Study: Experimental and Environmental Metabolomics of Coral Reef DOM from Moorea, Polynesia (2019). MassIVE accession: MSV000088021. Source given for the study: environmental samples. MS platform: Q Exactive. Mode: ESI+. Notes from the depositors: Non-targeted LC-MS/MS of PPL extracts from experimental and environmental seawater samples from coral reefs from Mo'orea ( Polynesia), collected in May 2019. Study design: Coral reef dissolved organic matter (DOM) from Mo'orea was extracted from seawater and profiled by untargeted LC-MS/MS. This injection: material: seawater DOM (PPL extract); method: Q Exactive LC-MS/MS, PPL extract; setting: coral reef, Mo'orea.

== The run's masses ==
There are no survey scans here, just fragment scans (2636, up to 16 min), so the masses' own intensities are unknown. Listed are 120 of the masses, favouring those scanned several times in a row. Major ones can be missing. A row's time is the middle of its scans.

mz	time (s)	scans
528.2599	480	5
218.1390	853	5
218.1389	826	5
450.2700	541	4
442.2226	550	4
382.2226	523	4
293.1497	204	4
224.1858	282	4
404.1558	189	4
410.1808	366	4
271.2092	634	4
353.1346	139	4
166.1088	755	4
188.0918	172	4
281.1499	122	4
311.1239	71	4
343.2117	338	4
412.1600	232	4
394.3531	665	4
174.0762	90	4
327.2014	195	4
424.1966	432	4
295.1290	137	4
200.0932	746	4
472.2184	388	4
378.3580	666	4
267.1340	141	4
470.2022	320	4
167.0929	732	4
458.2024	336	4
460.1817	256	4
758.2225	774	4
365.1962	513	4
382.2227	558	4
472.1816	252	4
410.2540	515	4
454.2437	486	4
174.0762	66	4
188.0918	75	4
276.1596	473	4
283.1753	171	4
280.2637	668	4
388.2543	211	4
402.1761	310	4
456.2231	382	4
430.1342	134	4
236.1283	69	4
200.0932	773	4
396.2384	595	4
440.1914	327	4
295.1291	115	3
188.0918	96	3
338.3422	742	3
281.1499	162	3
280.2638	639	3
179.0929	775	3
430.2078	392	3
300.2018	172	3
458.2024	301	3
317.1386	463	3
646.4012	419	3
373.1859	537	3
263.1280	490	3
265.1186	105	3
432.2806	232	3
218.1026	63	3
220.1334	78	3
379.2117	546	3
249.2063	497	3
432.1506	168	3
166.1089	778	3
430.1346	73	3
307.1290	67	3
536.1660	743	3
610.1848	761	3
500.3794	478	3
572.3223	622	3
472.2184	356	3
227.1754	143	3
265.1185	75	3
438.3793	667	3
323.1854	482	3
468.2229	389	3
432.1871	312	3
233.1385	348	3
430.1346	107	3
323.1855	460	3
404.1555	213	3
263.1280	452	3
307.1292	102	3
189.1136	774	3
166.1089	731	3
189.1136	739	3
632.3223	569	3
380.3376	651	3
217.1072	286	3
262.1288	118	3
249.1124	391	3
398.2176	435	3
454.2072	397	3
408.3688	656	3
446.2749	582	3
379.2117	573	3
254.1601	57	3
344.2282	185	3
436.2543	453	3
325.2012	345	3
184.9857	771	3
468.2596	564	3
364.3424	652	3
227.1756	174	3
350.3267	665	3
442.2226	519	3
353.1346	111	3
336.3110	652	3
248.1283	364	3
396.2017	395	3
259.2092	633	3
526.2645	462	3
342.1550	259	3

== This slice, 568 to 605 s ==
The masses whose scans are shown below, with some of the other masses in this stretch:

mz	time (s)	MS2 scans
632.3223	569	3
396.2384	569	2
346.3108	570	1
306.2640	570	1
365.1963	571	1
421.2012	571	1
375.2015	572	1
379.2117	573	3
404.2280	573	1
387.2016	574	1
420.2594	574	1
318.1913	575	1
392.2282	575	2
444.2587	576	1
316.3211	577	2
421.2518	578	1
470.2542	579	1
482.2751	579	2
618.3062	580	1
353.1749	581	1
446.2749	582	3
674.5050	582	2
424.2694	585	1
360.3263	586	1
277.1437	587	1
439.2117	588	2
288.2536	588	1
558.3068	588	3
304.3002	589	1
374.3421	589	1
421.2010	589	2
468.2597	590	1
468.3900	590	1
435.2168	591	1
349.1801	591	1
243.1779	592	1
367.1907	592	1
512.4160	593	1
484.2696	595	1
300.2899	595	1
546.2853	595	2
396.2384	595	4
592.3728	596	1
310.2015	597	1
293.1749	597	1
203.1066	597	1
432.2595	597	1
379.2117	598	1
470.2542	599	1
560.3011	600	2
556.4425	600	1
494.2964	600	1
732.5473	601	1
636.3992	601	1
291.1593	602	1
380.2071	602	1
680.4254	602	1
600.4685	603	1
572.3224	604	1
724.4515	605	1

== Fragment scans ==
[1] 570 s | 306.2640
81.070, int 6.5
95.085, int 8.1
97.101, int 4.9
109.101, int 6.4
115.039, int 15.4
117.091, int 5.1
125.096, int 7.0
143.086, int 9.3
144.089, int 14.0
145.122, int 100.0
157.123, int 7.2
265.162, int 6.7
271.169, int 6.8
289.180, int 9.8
Tentative composition C16H36NO4+.
Peak formulas, by exact mass:
- 157.123 = C9H17O2+
- 145.122 = C8H17O2+
- 125.096 = C8H13O+
- 117.091 = C6H13O2+
- 115.039 = C5H7O3+
- 109.101 = C8H13+
- 97.101 = C7H13+
- 95.085 = C7H11+
- 81.070 = C6H9+

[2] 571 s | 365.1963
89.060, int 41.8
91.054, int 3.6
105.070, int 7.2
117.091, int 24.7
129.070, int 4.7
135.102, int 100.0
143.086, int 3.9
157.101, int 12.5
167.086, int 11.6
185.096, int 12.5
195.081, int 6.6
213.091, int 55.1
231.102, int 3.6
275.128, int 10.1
C20H29O6+; most likely C20H28O6 as [M+H]+. No structure assigned.
Peak formulas, by exact mass:
- 275.128 = C16H19O4+
- 195.081 = C14H11O+
- 185.096 = C13H13O+
- 167.086 = C13H11+
- 157.101 = C12H13+
- 135.102 = C6H15O3+
- 129.070 = C10H9+
- 117.091 = C6H13O2+
- 105.070 = C8H9+
- 89.060 = C4H9O2+

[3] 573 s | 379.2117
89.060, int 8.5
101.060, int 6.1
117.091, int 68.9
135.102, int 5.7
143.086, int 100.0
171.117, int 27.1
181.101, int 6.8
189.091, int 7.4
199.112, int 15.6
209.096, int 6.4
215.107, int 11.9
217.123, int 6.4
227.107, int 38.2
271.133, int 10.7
C21H31O6+; most likely C21H30O6 as [M+H]+. No structure assigned.
Peak formulas, by exact mass:
- 217.123 = C14H17O2+
- 215.107 = C14H15O2+
- 199.112 = C14H15O+
- 189.091 = C12H13O2+
- 181.101 = C14H13+
- 171.117 = C13H15+
- 143.086 = C11H11+
- 135.102 = C6H15O3+
- 117.091 = C6H13O2+
- 101.060 = C5H9O2+

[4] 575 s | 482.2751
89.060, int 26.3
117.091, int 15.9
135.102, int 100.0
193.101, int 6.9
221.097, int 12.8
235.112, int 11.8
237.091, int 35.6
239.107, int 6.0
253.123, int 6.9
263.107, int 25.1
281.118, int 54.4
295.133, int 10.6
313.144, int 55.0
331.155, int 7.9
C25H40NO8+; most likely C25H36O8 as [M+NH4]+. No structure assigned.
Peak formulas, by exact mass:
- 263.107 = C18H15O2+
- 253.123 = C17H17O2+
- 239.107 = C16H15O2+
- 237.091 = C16H13O2+
- 235.112 = C17H15O+
- 221.097 = C16H13O+
- 193.101 = C15H13+
- 135.102 = C6H15O3+
- 117.091 = C6H13O2+
- 89.060 = C4H9O2+

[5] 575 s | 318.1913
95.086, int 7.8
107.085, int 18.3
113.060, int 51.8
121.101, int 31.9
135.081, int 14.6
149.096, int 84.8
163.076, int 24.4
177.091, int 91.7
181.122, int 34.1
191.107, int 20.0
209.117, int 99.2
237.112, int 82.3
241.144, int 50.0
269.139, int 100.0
C15H28NO6+; most likely C15H24O6 as [M+NH4]+. No structure assigned.
Peak formulas, by exact mass:
- 269.139 = C14H21O5+
- 241.144 = C13H21O4+
- 237.112 = C13H17O4+
- 209.117 = C12H17O3+
- 191.107 = C12H15O2+
- 181.122 = C11H17O2+
- 163.076 = C10H11O2+
- 149.096 = C10H13O+
- 135.081 = C9H11O+
- 121.101 = C9H13+
- 113.060 = C6H9O2+
- 107.085 = C8H11+
- 95.086 = C7H11+

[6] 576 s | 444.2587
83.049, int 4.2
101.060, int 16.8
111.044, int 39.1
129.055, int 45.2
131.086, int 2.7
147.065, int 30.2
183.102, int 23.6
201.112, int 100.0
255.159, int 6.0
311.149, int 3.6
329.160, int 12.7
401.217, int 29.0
Tentative composition C20H39NNaO8+. This ion alone may not settle the call.
Peak formulas, by exact mass:
- 255.159 = C14H23O4+
- 201.112 = C10H17O4+
- 183.102 = C10H15O3+
- 147.065 = C6H11O4+
- 129.055 = C6H9O3+
- 111.044 = C6H7O2+
- 101.060 = C5H9O2+
- 83.049 = C5H7O+

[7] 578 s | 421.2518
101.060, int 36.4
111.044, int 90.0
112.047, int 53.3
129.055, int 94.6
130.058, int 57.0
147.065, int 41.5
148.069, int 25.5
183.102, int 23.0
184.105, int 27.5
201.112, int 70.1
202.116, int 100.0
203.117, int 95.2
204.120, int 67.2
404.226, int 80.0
Likely magnesium adduct ion: MgC18H39NO8+.

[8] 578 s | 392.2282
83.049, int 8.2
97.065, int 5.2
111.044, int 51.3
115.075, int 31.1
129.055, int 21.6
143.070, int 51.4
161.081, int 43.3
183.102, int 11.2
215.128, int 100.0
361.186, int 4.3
C18H34NO8+; most likely C18H30O8 as [M+NH4]+. No structure assigned.
Peak formulas, by exact mass:
- 361.186 = C17H29O8+
- 215.128 = C11H19O4+
- 183.102 = C10H15O3+
- 161.081 = C7H13O4+
- 143.070 = C7H11O3+
- 129.055 = C6H9O3+
- 115.075 = C6H11O2+
- 111.044 = C6H7O2+
- 97.065 = C6H9O+
- 83.049 = C5H7O+
Candidates for C18H30O8 [M+NH4]+, with the chance of each:
- COC(=O)CCCCC(=O)OCCCCOC(=O)CCCCC(=O)OC (27%)
- none of these (73%)

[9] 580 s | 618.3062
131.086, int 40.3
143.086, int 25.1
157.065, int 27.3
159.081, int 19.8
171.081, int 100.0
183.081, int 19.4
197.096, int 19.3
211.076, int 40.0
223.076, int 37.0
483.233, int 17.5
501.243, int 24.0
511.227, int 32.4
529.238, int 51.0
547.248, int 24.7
C36H44NO8+; most likely C36H40O8 as [M+NH4]+. No structure assigned.
Peak formulas, by exact mass:
- 547.248 = C36H35O5+
- 529.238 = C36H33O4+
- 501.243 = C35H33O3+
- 483.233 = C35H31O2+
- 223.076 = C15H11O2+
- 211.076 = C14H11O2+
- 197.096 = C14H13O+
- 183.081 = C13H11O+
- 171.081 = C12H11O+
- 159.081 = C11H11O+
- 157.065 = C11H9O+
- 143.086 = C11H11+
- 131.086 = C10H11+

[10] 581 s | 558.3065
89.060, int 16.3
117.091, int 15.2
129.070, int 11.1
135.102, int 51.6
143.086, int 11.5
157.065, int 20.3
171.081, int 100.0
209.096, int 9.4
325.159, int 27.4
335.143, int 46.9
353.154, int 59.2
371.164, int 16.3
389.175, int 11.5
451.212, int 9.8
Small ions: 143.086 C11H11+, 135.102 C6H15O3+, 129.070 C10H9+, 117.091 C6H13O2+, 89.060 C4H9O2+. Possible markers: 89.060 (polyethylene glycol unit).

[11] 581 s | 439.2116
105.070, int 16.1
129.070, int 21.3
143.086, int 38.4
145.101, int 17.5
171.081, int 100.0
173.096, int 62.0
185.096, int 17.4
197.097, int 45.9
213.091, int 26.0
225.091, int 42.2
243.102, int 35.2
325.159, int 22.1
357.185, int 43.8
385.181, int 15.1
C26H31O6+; most likely C26H30O6 as [M+H]+. No structure assigned.
Peak formulas, by exact mass:
- 385.181 = C26H25O3+
- 357.185 = C25H25O2+
- 325.159 = C24H21O+
- 243.102 = C15H15O3+
- 225.091 = C15H13O2+
- 213.091 = C14H13O2+
- 197.097 = C14H13O+
- 185.096 = C13H13O+
- 173.096 = C12H13O+
- 171.081 = C12H11O+
- 145.101 = C11H13+
- 143.086 = C11H11+
- 129.070 = C10H9+
- 105.070 = C8H9+

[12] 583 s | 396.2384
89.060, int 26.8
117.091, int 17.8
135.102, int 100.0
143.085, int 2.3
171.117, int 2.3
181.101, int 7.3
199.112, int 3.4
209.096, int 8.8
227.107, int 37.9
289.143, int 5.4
C21H34NO6+; most likely C21H30O6 as [M+NH4]+. No structure assigned.
Peak formulas, by exact mass:
- 209.096 = C15H13O+
- 181.101 = C14H13+
- 135.102 = C6H15O3+
- 117.091 = C6H13O2+

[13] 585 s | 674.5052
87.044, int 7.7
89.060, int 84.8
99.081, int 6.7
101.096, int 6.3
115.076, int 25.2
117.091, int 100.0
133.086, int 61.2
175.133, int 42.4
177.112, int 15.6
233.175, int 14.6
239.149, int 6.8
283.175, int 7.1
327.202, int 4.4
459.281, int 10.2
[M+NH4]+ of C33H68O12; probably PPG (11), CC(O)COC(C)COC(C)COC(C)COC(C)COC(C)COC(C)COC(C)COC(C)COC(C)COC(C)CO or a near isomer. Class: Organooxygen compounds.
Peak formulas, by exact mass:
- 459.281 = C20H43O11+
- 327.202 = C14H31O8+
- 283.175 = C12H27O7+
- 239.149 = C10H23O6+
- 233.175 = C12H25O4+
- 177.112 = C8H17O4+
- 175.133 = C9H19O3+
- 133.086 = C6H13O3+
- 117.091 = C6H13O2+
- 115.076 = C6H11O2+
- 101.096 = C6H13O+
- 99.081 = C6H11O+
- 89.060 = C4H9O2+
- 87.044 = C4H7O2+
Candidates for C33H68O12 [M+NH4]+, with the chance of each:
- PPG (11), CC(O)COC(C)COC(C)COC(C)COC(C)COC(C)COC(C)COC(C)COC(C)COC(C)COC(C)CO (49%)
- none of these (51%)

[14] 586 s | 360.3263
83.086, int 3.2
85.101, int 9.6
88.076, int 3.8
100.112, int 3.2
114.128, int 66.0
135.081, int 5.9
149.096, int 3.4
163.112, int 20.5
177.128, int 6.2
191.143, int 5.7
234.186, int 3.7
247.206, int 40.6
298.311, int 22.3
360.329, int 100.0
C24H42NO+; most likely C24H41NO as [M+H]+. No structure assigned.
Peak formulas, by exact mass:
- 360.329 = C24H42NO+ precursor
- 247.206 = C17H27O+
- 234.186 = C15H24NO+
- 191.143 = C13H19O+
- 177.128 = C12H17O+
- 163.112 = C11H15O+
- 149.096 = C10H13O+
- 135.081 = C9H11O+
- 114.128 = C7H16N+
- 100.112 = C6H14N+
- 88.076 = C4H10NO+
- 85.101 = C6H13+
- 83.086 = C6H11+

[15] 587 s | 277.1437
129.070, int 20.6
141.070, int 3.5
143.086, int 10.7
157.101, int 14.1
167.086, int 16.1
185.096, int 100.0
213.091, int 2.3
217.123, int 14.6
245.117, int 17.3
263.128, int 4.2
C16H21O4+; most likely C16H20O4 as [M+H]+. No structure assigned.
Peak formulas, by exact mass:
- 263.128 = C15H19O4+
- 245.117 = C15H17O3+
- 217.123 = C14H17O2+
- 185.096 = C13H13O+
- 167.086 = C13H11+
- 157.101 = C12H13+
- 143.086 = C11H11+
- 129.070 = C10H9+

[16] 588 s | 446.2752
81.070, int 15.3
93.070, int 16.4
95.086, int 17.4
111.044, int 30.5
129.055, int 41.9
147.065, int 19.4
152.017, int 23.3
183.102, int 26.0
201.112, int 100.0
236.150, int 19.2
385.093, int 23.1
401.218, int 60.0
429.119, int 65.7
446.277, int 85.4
C22H40NO8+; most likely C22H36O8 as [M+NH4]+. No structure assigned.
Peak formulas, by exact mass:
- 446.277 = C22H40NO8+ precursor
- 401.218 = C20H33O8+
- 236.150 = C10H22NO5+
- 201.112 = C10H17O4+
- 183.102 = C10H15O3+
- 147.065 = C6H11O4+
- 129.055 = C6H9O3+
- 111.044 = C6H7O2+
- 95.086 = C7H11+
- 93.070 = C7H9+
- 81.070 = C6H9+

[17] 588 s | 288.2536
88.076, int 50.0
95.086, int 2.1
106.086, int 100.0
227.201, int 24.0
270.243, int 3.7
Lauryl diethanolamide, CCCCCCCCCCCC(=O)N(CCO)CCO or a close isomer (C16H33NO3, [M+H]+).
Peak formulas, by exact mass:
- 227.201 = C14H27O2+
- 106.086 = C4H12NO2+
- 88.076 = C4H10NO+
Candidates for C16H33NO3 [M+H]+, with the chance of each:
- Lauryl diethanolamide, CCCCCCCCCCCC(=O)N(CCO)CCO (10%)
- none of these (90%)

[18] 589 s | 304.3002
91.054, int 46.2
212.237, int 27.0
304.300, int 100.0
Benzododecinium, CCCCCCCCCCCC[N+](C)(C)Cc1ccccc1 or a close isomer (C21H38N, [M]+). Class: Benzene and substituted derivatives.
Peak formulas, by exact mass:
- 304.300 = C21H38N+ precursor
- 212.237 = C14H30N+
- 91.054 = C7H7+

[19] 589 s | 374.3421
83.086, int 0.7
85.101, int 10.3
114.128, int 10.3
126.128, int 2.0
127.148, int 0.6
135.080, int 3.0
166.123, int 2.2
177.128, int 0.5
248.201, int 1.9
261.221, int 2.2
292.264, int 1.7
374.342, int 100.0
C25H44NO+; most likely C25H43NO as [M+H]+. No structure assigned. Class: Benzene and substituted derivatives.
Peak formulas, by exact mass:
- 374.342 = C25H44NO+ precursor
- 292.264 = C19H34NO+
- 261.221 = C18H29O+
- 248.201 = C16H26NO+
- 177.128 = C12H17O+
- 166.123 = C10H16NO+
- 135.080 = C9H11O+
- 127.148 = C9H19+
- 126.128 = C8H16N+
- 114.128 = C7H16N+
- 85.101 = C6H13+
- 83.086 = C6H11+

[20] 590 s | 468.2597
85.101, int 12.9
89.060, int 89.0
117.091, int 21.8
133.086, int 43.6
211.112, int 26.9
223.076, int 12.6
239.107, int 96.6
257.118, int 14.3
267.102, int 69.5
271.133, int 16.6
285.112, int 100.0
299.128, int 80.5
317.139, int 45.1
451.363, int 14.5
C24H38NO8+; most likely C24H34O8 as [M+NH4]+. No structure assigned.
Peak formulas, by exact mass:
- 257.118 = C16H17O3+
- 239.107 = C16H15O2+
- 223.076 = C15H11O2+
- 211.112 = C15H15O+
- 133.086 = C6H13O3+
- 117.091 = C6H13O2+
- 89.060 = C4H9O2+
- 85.101 = C6H13+

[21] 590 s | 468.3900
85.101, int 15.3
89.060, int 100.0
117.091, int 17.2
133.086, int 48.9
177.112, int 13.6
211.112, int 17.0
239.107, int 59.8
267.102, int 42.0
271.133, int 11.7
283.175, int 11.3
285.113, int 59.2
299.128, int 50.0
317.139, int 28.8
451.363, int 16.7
[M+NH4]+ of C24H50O7; a weak lead is Hexaethylene glycol monododecyl ether, CCCCCCCCCCCCOCCOCCOCCOCCOCCOCCO or something close to it.

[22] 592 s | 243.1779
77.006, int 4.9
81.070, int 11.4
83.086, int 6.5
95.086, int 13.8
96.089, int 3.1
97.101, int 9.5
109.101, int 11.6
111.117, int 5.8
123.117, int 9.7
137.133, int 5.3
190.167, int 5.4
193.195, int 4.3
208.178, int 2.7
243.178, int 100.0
C14H27OS+; most likely C14H26OS as [M+H]+. No structure assigned.
Peak formulas, by exact mass:
- 243.178 = C14H27OS+ precursor
- 193.195 = C14H25+
- 137.133 = C10H17+
- 123.117 = C9H15+
- 111.117 = C8H15+
- 109.101 = C8H13+
- 97.101 = C7H13+
- 95.086 = C7H11+
- 83.086 = C6H11+
- 81.070 = C6H9+
- 77.006 = C2H5OS+

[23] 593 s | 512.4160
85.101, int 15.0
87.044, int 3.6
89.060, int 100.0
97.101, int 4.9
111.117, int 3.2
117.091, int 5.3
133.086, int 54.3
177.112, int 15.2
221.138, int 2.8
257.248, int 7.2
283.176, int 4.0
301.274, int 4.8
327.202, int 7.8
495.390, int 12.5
[M+NH4]+ of C26H54O8; probably Dodecylheptaglycol, CCCCCCCCCCCCOCCOCCOCCOCCOCCOCCOCCO or a near isomer.
Peak formulas, by exact mass:
- 495.390 = C26H55O8+
- 327.202 = C14H31O8+
- 257.248 = C16H33O2+
- 177.112 = C8H17O4+
- 133.086 = C6H13O3+
- 117.091 = C6H13O2+
- 97.101 = C7H13+
- 89.060 = C4H9O2+
- 85.101 = C6H13+

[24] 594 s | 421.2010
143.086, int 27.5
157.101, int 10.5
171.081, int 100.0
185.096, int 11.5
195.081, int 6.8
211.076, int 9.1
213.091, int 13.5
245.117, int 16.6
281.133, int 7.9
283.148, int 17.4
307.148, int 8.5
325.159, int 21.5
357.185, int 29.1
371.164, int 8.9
This mass peaks at the same time as that of scan 11, and together they fit one molecule, C26H30O6, as [M+H]+ there and [M+H-H2O]+ here. The ion is then C26H29O5+.
Peak formulas, by exact mass:
- 371.164 = C25H23O3+
- 357.185 = C25H25O2+
- 325.159 = C24H21O+
- 307.148 = C24H19+
- 283.148 = C22H19+
- 245.117 = C15H17O3+
- 213.091 = C14H13O2+
- 211.076 = C14H11O2+
- 195.081 = C14H11O+
- 185.096 = C13H13O+
- 171.081 = C12H11O+
- 157.101 = C12H13+
- 143.086 = C11H11+

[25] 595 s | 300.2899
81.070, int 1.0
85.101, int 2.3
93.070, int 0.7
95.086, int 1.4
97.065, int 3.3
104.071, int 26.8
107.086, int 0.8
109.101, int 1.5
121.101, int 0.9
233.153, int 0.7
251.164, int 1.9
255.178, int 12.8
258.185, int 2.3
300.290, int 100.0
Ion formula C18H38NO2+; adduct and structure open.
Peak formulas, by exact mass:
- 300.290 = C18H38NO2+ precursor
- 109.101 = C8H13+
- 104.071 = C4H10NO2+
- 97.065 = C6H9O+
- 95.086 = C7H11+
- 85.101 = C6H13+
Candidates for C18H37NO2 [M+H]+, with the chance of each:
- 2-[dimethyl(tetradecyl)azaniumyl]acetate, CCCCCCCCCCCCCC[N+](C)(C)CC(=O)[O-] (11%)
- none of these (89%)

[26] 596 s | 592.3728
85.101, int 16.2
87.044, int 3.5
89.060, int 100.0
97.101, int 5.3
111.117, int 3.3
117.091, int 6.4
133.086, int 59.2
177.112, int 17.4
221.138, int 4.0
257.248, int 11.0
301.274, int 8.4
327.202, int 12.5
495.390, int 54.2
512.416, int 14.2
[M+NH4]+ of C26H54O11S; a weak lead is CCCCCCCCCCCCOCCOCCOCCOCCOCCOCCOCCOS(=O)(=O)O or something close to it.
Peak formulas, by exact mass:
- 495.390 = C26H55O8+
- 327.202 = C14H31O8+
- 301.274 = C18H37O3+
- 257.248 = C16H33O2+
- 221.138 = C10H21O5+
- 177.112 = C8H17O4+
- 133.086 = C6H13O3+
- 117.091 = C6H13O2+
- 97.101 = C7H13+
- 89.060 = C4H9O2+
- 85.101 = C6H13+

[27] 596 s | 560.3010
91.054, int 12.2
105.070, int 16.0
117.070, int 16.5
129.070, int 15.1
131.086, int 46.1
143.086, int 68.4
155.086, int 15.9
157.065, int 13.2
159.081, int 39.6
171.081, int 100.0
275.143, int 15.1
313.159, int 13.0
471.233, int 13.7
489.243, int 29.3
C34H42NO6+; most likely C34H38O6 as [M+NH4]+. No structure assigned.
Peak formulas, by exact mass:
- 489.243 = C34H33O3+
- 471.233 = C34H31O2+
- 313.159 = C23H21O+
- 275.143 = C20H19O+
- 171.081 = C12H11O+
- 159.081 = C11H11O+
- 157.065 = C11H9O+
- 155.086 = C12H11+
- 143.086 = C11H11+
- 131.086 = C10H11+
- 129.070 = C10H9+
- 117.070 = C9H9+
- 105.070 = C8H9+
- 91.054 = C7H7+

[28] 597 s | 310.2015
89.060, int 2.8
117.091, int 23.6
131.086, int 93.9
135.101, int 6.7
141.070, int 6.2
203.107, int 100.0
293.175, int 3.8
C17H28NO4+; most likely C17H24O4 as [M+NH4]+. No structure assigned.
Peak formulas, by exact mass:
- 141.070 = C11H9+
- 135.101 = C6H15O3+
- 131.086 = C10H11+
- 117.091 = C6H13O2+

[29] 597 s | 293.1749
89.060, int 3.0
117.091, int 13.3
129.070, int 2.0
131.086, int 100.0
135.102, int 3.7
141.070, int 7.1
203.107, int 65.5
Appears at about the same time as scan 28, and the two masses fit one molecule, C17H24O4, as [M+NH4]+ there and [M+H]+ here. So this ion is probably C17H25O4+.
Peak formulas, by exact mass:
- 203.107 = C13H15O2+
- 141.070 = C11H9+
- 131.086 = C10H11+
- 117.091 = C6H13O2+

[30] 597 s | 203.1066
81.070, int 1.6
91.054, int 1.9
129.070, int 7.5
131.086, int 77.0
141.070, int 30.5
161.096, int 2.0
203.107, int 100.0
Ion formula C13H15O2+; adduct and structure open.
Peak formulas, by exact mass:
- 203.107 = C13H15O2+ precursor
- 141.070 = C11H9+
- 131.086 = C10H11+
- 129.070 = C10H9+

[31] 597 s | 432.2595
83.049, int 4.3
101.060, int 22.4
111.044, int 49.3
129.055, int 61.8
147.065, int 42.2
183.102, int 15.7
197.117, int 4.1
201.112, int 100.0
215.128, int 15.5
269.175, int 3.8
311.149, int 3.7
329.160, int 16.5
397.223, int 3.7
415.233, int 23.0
C21H38NO8+; most likely C21H34O8 as [M+NH4]+. No structure assigned.
Peak formulas, by exact mass:
- 415.233 = C21H35O8+
- 329.160 = C16H25O7+
- 215.128 = C11H19O4+
- 201.112 = C10H17O4+
- 197.117 = C11H17O3+
- 183.102 = C10H15O3+
- 147.065 = C6H11O4+
- 129.055 = C6H9O3+
- 111.044 = C6H7O2+
- 101.060 = C5H9O2+
- 83.049 = C5H7O+

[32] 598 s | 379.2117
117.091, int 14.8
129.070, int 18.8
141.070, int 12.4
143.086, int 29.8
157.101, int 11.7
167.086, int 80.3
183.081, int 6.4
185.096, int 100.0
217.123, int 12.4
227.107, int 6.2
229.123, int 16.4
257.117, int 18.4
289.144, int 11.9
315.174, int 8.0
This mass peaks at the same time as that of scan 12, and together they fit one molecule, C21H30O6, as [M+NH4]+ there and [M+H]+ here. That would make the ion C21H31O6+.
Peak formulas, by exact mass:
- 289.144 = C17H21O4+
- 229.123 = C15H17O2+
- 217.123 = C14H17O2+
- 185.096 = C13H13O+
- 183.081 = C13H11O+
- 167.086 = C13H11+
- 157.101 = C12H13+
- 143.086 = C11H11+
- 141.070 = C11H9+
- 129.070 = C10H9+
- 117.091 = C6H13O2+

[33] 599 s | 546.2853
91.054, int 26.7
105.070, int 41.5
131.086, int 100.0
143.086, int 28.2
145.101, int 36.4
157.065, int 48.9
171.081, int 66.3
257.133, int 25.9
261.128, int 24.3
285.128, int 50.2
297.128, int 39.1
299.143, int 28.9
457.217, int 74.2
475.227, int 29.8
C33H40NO6+; most likely C33H36O6 as [M+NH4]+. No structure assigned.
Peak formulas, by exact mass:
- 475.227 = C33H31O3+
- 457.217 = C33H29O2+
- 299.143 = C22H19O+
- 297.128 = C22H17O+
- 285.128 = C21H17O+
- 261.128 = C19H17O+
- 257.133 = C20H17+
- 171.081 = C12H11O+
- 157.065 = C11H9O+
- 145.101 = C11H13+
- 143.086 = C11H11+
- 131.086 = C10H11+
- 105.070 = C8H9+
- 91.054 = C7H7+

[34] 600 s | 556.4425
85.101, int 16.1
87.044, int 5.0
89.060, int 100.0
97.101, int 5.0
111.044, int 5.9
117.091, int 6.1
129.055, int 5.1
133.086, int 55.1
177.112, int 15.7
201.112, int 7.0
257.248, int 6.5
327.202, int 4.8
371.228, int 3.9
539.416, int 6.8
Ion formula C28H62NO9+; adduct and structure open. Class: Organooxygen compounds.
Peak formulas, by exact mass:
- 539.416 = C28H59O9+
- 327.202 = C14H31O8+
- 257.248 = C16H33O2+
- 201.112 = C10H17O4+
- 177.112 = C8H17O4+
- 133.086 = C6H13O3+
- 129.055 = C6H9O3+
- 117.091 = C6H13O2+
- 111.044 = C6H7O2+
- 97.101 = C7H13+
- 89.060 = C4H9O2+
- 87.044 = C4H7O2+
- 85.101 = C6H13+

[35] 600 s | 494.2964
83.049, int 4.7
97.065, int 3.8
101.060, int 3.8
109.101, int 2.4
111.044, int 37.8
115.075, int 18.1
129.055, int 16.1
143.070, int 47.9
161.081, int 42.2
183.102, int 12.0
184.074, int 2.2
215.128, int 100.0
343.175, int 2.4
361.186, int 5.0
C23H44NO10+; most likely C23H40O10 as [M+NH4]+. No structure assigned.
Peak formulas, by exact mass:
- 361.186 = C17H29O8+
- 215.128 = C11H19O4+
- 183.102 = C10H15O3+
- 161.081 = C7H13O4+
- 143.070 = C7H11O3+
- 129.055 = C6H9O3+
- 115.075 = C6H11O2+
- 111.044 = C6H7O2+
- 83.049 = C5H7O+

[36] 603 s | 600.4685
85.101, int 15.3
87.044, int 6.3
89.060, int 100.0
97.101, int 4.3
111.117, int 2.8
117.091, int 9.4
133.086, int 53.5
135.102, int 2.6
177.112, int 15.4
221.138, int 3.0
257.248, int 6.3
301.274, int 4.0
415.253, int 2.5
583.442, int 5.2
Ion formula C30H66NO10+; adduct and structure open.
Peak formulas, by exact mass:
- 583.442 = C30H63O10+
- 301.274 = C18H37O3+
- 257.248 = C16H33O2+
- 177.112 = C8H17O4+
- 133.086 = C6H13O3+
- 117.091 = C6H13O2+
- 97.101 = C7H13+
- 89.060 = C4H9O2+
- 87.044 = C4H7O2+
- 85.101 = C6H13+

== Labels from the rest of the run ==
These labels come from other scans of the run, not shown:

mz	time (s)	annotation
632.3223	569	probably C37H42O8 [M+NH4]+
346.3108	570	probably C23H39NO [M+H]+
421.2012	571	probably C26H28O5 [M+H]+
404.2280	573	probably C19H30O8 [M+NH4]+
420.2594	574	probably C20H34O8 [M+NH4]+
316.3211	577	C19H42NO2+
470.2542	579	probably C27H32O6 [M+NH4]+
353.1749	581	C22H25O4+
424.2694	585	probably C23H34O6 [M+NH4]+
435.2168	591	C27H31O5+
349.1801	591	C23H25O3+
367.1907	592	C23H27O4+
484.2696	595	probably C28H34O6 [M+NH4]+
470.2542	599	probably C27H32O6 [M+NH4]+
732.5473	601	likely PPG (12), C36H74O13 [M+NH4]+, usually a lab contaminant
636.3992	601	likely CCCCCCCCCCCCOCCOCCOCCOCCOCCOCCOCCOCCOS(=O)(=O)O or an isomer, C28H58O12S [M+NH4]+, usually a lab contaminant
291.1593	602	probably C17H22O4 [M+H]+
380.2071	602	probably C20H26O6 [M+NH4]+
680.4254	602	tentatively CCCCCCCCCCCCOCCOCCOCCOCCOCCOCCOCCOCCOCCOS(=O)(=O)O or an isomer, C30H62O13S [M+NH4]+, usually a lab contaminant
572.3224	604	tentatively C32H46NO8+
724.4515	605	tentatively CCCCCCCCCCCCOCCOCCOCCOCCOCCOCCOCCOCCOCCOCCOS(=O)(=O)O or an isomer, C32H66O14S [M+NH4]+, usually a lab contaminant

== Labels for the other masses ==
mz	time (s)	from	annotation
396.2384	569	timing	probably [M+NH4]+ of the molecule that gives 379.2117 (C21H30O6)
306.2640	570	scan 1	tentatively C16H36NO4+
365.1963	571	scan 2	probably C20H28O6 [M+H]+
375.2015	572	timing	probably [M+H]+ of the molecule that gives 392.2282 (C18H30O8)
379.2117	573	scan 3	probably C21H30O6 [M+H]+
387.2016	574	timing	probably [M+H]+ of the molecule that gives 404.2280 (C19H30O8)
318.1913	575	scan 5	probably C15H24O6 [M+NH4]+
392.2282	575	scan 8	probably C18H30O8 [M+NH4]+
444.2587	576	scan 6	tentatively C20H39NNaO8+
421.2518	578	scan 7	probably a magnesium adduct ion
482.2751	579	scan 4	probably C25H36O8 [M+NH4]+
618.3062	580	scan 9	probably C36H40O8 [M+NH4]+
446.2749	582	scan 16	probably C22H36O8 [M+NH4]+
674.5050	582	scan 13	likely PPG (11) or an isomer, C33H68O12 [M+NH4]+, usually a lab contaminant
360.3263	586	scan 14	probably C24H41NO [M+H]+
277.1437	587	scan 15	probably C16H20O4 [M+H]+
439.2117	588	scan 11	probably C26H30O6 [M+H]+
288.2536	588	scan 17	Lauryl diethanolamide or an isomer, C16H33NO3 [M+H]+, usually a lab contaminant
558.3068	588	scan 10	no label
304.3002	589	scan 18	Benzododecinium or an isomer, C21H38N [M]+, usually a lab contaminant
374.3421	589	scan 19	probably C25H43NO [M+H]+
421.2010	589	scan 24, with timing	probably [M+H-H2O]+ of the molecule that gives 439.2117 (C26H30O6)
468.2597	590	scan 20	probably C24H34O8 [M+NH4]+
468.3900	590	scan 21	tentatively Hexaethylene glycol monododecyl ether or an isomer, C24H50O7 [M+NH4]+, usually a lab contaminant
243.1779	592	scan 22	probably C14H26OS [M+H]+
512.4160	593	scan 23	likely Dodecylheptaglycol or an isomer, C26H54O8 [M+NH4]+, usually a lab contaminant
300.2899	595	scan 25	C18H38NO2+
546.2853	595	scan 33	probably C33H36O6 [M+NH4]+
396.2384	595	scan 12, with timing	probably [M+NH4]+ of the molecule that gives 379.2117 (C21H30O6)
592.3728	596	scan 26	tentatively CCCCCCCCCCCCOCCOCCOCCOCCOCCOCCOCCOS(=O)(=O)O or an isomer, C26H54O11S [M+NH4]+, usually a lab contaminant
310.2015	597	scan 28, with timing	probably [M+NH4]+ of the molecule that gives 293.1749 (C17H24O4)
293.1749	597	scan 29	probably C17H24O4 [M+H]+
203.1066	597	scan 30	C13H15O2+
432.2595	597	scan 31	probably C21H34O8 [M+NH4]+
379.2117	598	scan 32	probably C21H30O6 [M+H]+
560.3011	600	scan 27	probably C34H38O6 [M+NH4]+
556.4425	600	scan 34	C28H62NO9+
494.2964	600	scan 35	probably C23H40O10 [M+NH4]+
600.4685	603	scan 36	C30H66NO10+

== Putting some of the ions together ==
- At 573 s, 2 masses probably come from one molecule, C21H30O6: 379.2117 [M+H]+ and 396.2384 [M+NH4]+.
- At 573 s, 2 masses probably come from one molecule, C19H30O8: 404.2280 [M+NH4]+ and 387.2016 [M+H]+.
- At 575 s, 2 masses probably come from one molecule, C18H30O8: 392.2282 [M+NH4]+ and 375.2015 [M+H]+.
- At 588 s, 2 masses probably come from one molecule, C26H30O6: 439.2117 [M+H]+ and 421.2010 [M+H-H2O]+.
- At 597 s, 2 masses probably come from one molecule, C17H24O4: 293.1749 [M+H]+ and 310.2015 [M+NH4]+.
- At 598 s, 2 masses probably come from one molecule, C21H30O6: 379.2117 [M+H]+ and 396.2384 [M+NH4]+.